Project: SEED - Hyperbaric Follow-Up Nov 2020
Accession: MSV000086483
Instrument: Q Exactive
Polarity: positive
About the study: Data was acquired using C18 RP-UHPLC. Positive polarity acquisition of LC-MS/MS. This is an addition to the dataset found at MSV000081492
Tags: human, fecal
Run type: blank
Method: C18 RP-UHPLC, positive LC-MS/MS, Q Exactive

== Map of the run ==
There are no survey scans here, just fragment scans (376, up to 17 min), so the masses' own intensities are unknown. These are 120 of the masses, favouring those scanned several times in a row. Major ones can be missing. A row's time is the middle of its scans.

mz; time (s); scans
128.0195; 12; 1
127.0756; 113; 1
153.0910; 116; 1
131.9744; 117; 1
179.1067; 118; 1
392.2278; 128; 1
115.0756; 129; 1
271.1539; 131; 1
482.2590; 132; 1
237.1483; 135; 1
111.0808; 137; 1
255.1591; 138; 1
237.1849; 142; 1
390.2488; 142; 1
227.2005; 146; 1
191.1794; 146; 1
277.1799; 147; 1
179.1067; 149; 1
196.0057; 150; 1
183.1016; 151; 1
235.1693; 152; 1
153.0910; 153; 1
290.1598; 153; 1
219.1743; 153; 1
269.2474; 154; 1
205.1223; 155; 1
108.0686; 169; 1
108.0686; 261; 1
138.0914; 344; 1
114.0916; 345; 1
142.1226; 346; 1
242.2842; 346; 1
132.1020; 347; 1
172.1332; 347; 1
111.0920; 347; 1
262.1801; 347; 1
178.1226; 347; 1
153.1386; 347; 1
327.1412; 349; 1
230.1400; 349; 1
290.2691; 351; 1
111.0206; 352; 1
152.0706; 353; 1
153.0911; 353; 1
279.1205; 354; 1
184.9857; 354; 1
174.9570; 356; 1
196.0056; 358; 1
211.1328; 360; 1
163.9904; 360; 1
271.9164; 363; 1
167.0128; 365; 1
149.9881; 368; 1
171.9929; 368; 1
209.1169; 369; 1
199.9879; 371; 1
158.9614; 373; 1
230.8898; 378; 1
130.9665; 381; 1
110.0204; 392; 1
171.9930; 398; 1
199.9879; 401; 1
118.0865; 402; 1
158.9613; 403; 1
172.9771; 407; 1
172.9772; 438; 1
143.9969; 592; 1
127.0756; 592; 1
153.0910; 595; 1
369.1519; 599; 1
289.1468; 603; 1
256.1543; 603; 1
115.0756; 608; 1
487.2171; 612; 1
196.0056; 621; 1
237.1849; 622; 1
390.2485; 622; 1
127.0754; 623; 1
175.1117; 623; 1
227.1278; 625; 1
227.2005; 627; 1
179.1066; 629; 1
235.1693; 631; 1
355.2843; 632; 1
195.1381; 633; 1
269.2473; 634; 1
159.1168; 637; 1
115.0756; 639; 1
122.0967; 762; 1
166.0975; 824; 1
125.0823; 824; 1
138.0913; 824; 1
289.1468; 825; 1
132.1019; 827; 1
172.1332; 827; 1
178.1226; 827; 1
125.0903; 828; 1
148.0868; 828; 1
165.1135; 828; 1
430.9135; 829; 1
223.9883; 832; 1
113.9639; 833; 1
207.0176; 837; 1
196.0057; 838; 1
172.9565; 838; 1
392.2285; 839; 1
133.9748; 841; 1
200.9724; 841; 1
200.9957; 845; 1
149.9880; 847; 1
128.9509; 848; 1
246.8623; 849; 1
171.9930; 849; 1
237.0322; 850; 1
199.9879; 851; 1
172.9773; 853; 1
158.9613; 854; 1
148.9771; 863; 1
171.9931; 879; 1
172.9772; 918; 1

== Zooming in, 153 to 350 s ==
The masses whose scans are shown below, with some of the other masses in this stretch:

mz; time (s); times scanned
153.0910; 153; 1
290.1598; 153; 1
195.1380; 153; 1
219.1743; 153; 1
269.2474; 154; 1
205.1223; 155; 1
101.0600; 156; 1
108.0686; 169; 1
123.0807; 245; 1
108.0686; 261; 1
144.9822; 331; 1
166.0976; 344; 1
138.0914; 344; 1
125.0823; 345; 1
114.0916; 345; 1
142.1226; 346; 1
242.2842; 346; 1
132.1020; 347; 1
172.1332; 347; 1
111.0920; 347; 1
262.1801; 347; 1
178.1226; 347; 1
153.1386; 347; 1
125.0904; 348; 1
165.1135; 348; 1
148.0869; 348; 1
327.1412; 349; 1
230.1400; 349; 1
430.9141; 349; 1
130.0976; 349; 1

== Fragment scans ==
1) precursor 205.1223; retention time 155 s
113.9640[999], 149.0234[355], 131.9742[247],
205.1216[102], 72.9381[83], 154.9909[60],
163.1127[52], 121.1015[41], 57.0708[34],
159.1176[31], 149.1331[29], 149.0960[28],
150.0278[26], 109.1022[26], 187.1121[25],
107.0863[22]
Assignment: Reads as inorganic or metal-containing ion.

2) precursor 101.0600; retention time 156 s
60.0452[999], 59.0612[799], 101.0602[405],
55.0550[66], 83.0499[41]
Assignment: Composition C5H9O2+; not identified further. Much of the strong signal is not assigned to this ion.

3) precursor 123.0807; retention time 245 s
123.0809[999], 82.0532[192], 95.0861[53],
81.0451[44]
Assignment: Composition C8H11O+; not identified further.

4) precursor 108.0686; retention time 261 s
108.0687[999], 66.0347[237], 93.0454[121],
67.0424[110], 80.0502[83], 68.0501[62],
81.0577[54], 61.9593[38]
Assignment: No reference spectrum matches. Formula: undetermined. Neutral losses: HCN to 81.0577. Small ions: 93.0454 C5H5N2+, 68.0501 C4H6N+.

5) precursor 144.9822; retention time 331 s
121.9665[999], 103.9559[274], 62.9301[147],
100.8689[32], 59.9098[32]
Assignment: Reads as inorganic or metal-containing ion.

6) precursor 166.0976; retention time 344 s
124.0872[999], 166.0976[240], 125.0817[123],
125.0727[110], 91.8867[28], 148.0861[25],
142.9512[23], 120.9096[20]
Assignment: Likely formula C8H11N3O ([M+H]+, ion C8H12N3O+). Class: Organonitrogen compounds. This scan alone may not settle the call.
Peaks:
  124.0872 C6H10N3+
  166.0976 precursor

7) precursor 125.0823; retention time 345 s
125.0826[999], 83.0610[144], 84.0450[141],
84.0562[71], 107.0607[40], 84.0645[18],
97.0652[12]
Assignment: Composition C5H9N4+; not identified further. Class: Diazines.
Peaks:
  83.0610 C4H7N2+
  84.0562 C3H6N3+
  125.0826 precursor

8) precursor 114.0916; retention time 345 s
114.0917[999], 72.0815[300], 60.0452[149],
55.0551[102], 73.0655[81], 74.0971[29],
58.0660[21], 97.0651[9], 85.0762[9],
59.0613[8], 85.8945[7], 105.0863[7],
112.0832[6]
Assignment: Composition C6H12NO+; not identified further.
Chance of each structure for C6H11NO [M+H]+:
  2,4,4-Trimethyl-2-oxazoline, CC1=NC(C)(C)CO1 (0.14)
  none of these (0.86)
Peaks:
  55.0551 C4H7+
  58.0660 C3H8N+
  60.0452 C2H6NO+
  72.0815 C4H10N+
  73.0655 C4H9O+
  114.0917 precursor

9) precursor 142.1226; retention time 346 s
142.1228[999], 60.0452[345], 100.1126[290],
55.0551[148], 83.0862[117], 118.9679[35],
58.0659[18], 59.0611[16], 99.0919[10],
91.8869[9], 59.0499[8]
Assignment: Composition C8H16NO+; not identified further.
Peaks:
  55.0551 C4H7+
  58.0659 C3H8N+
  60.0452 C2H6NO+
  83.0862 C6H11+
  100.1126 C6H14N+
  142.1228 precursor

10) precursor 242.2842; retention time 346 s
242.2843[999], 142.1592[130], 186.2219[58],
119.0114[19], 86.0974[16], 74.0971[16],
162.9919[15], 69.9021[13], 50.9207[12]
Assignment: Best structure, with high confidence: Tetrabutylammonium, CCCC[N+](CCCC)(CCCC)CCCC (C16H36N, [M]+). Class: Organonitrogen compounds.
Chance of each structure for C16H36N [M]+:
  Tetrabutylammonium, CCCC[N+](CCCC)(CCCC)CCCC (0.93)
  none of these (0.07)
Peaks:
  74.0971 C4H12N+
  86.0974 C5H12N+
  142.1592 C9H20N+
  186.2219 C12H28N+
  242.2843 precursor

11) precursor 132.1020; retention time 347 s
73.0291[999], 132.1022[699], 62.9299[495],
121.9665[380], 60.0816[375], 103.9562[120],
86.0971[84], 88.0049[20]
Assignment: Likely formula C6H14NO2 ([M]+, ion C6H14NO2+). Class: Organonitrogen compounds.
Chance of each structure:
  2-formyloxyethyl(trimethyl)azanium, C[N+](C)(C)CCOC=O as [M]+ (0.26)
  Beta-alanine betaine, C[N+](C)(C)CCC(=O)[O-] as [M+H]+ (0.11)
  none of these (0.63)
Peaks:
  60.0816 C3H10N+
  73.0291 C3H5O2+
  86.0971 C5H12N+
  132.1022 precursor

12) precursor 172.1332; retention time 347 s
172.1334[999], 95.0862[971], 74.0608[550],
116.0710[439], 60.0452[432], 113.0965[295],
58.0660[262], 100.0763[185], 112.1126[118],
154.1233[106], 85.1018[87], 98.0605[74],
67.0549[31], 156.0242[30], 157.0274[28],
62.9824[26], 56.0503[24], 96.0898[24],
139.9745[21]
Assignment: Composition C9H18NO2+; not identified further.
Peaks:
  58.0660 C3H8N+
  60.0452 C2H6NO+
  74.0608 C3H8NO+
  85.1018 C6H13+
  95.0862 C7H11+
  98.0605 C5H8NO+
  100.0763 C5H10NO+
  112.1126 C7H14N+
  113.0965 C7H13O+
  116.0710 C5H10NO2+
  154.1233 C9H16NO+
  172.1334 precursor

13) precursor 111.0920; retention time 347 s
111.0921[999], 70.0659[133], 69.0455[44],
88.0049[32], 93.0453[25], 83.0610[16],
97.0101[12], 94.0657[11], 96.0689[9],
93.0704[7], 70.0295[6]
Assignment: Composition C6H11N2+; not identified further.
Peaks:
  69.0455 C3H5N2+
  70.0659 C4H8N+
  83.0610 C4H7N2+
  94.0657 C6H8N+
  111.0921 precursor

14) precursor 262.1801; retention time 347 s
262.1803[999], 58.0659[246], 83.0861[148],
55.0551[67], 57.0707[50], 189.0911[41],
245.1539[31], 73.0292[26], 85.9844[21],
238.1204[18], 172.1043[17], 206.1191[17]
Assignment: Composition C16H24NO2+; not identified further.
Peaks:
  55.0551 C4H7+
  57.0707 C4H9+
  58.0659 C3H8N+
  73.0292 C3H5O2+
  83.0861 C6H11+
  189.0911 C12H13O2+
  206.1191 C12H16NO2+
  245.1539 C16H21O2+
  262.1803 precursor

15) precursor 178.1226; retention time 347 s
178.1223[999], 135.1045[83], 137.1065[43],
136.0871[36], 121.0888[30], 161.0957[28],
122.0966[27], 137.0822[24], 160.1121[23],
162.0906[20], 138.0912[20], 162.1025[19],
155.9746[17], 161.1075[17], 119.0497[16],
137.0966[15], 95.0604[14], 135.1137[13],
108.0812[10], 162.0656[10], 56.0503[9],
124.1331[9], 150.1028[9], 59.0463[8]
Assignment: Likely formula C11H15NO ([M+H]+, ion C11H16NO+).
Peaks:
  56.0503 C3H6N+
  108.0812 C7H10N+
  119.0497 C8H7O+
  121.0888 C8H11N+•
  122.0966 C8H12N+
  135.1045 C9H13N+•
  137.0966 C9H13O+
  138.0912 C8H12NO+
  160.1121 C11H14N+
  161.0957 C11H13O+
  178.1223 precursor

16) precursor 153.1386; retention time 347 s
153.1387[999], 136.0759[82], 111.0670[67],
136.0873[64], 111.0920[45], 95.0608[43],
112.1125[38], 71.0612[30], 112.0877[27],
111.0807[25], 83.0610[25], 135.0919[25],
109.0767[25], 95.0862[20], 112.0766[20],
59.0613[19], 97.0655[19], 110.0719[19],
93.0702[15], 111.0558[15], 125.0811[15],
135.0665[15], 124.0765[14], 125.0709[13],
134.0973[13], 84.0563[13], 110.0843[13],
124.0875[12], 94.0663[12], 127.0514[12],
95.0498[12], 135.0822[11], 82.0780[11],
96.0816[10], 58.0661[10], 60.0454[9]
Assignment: Best ion formula, uncertain: C9H17N2+. The call may need more than this one scan.

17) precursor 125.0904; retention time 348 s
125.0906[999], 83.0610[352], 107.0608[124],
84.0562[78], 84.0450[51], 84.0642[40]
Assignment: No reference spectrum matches. Formula: undetermined.

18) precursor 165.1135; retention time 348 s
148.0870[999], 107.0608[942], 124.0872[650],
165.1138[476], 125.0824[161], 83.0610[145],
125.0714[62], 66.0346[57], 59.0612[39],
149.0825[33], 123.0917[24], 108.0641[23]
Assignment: Composition C8H13N4+; not identified further.
Peaks:
  66.0346 C4H4N+
  83.0610 C4H7N2+
  107.0608 C6H7N2+
  124.0872 C6H10N3+
  125.0824 C5H9N4+
  148.0870 C8H10N3+
  165.1138 precursor

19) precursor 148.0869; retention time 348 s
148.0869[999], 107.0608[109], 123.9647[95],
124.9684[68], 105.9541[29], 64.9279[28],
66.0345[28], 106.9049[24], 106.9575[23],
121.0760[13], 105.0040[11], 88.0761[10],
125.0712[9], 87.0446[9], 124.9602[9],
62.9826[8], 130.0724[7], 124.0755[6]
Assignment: Composition C8H10N3+; not identified further. This ion alone may not settle the call.

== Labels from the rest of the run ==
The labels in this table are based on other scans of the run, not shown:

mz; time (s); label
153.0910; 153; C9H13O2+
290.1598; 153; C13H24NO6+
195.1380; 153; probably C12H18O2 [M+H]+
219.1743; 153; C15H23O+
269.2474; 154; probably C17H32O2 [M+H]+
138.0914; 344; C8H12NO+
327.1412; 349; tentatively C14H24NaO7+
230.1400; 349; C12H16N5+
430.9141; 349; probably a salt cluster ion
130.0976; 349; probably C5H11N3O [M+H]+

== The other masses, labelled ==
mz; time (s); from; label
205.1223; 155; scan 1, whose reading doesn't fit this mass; unknown
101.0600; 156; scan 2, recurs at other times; probably C5H9O2+ (the spectrum may be mixed) (perhaps background, or a peak's tail)
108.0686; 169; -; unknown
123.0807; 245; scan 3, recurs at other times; probably C8H11O+ (perhaps background, or a peak's tail)
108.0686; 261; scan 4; unknown
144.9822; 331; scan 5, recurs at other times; probably an inorganic or metal-containing ion (perhaps background, or a peak's tail)
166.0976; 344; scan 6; probably C8H11N3O [M+H]+
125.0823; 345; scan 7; C5H9N4+
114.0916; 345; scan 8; C6H12NO+
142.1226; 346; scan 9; C8H16NO+
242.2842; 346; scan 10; Tetrabutylammonium, C16H36N [M]+, usually a lab contaminant
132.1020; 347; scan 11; probably C6H14NO2 [M]+
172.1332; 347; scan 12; C9H18NO2+
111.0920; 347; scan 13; C6H11N2+
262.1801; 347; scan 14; C16H24NO2+
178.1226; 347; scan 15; probably C11H15NO [M+H]+
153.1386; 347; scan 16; tentatively C9H17N2+
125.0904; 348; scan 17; unknown
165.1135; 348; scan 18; C8H13N4+
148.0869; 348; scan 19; probably C8H10N3+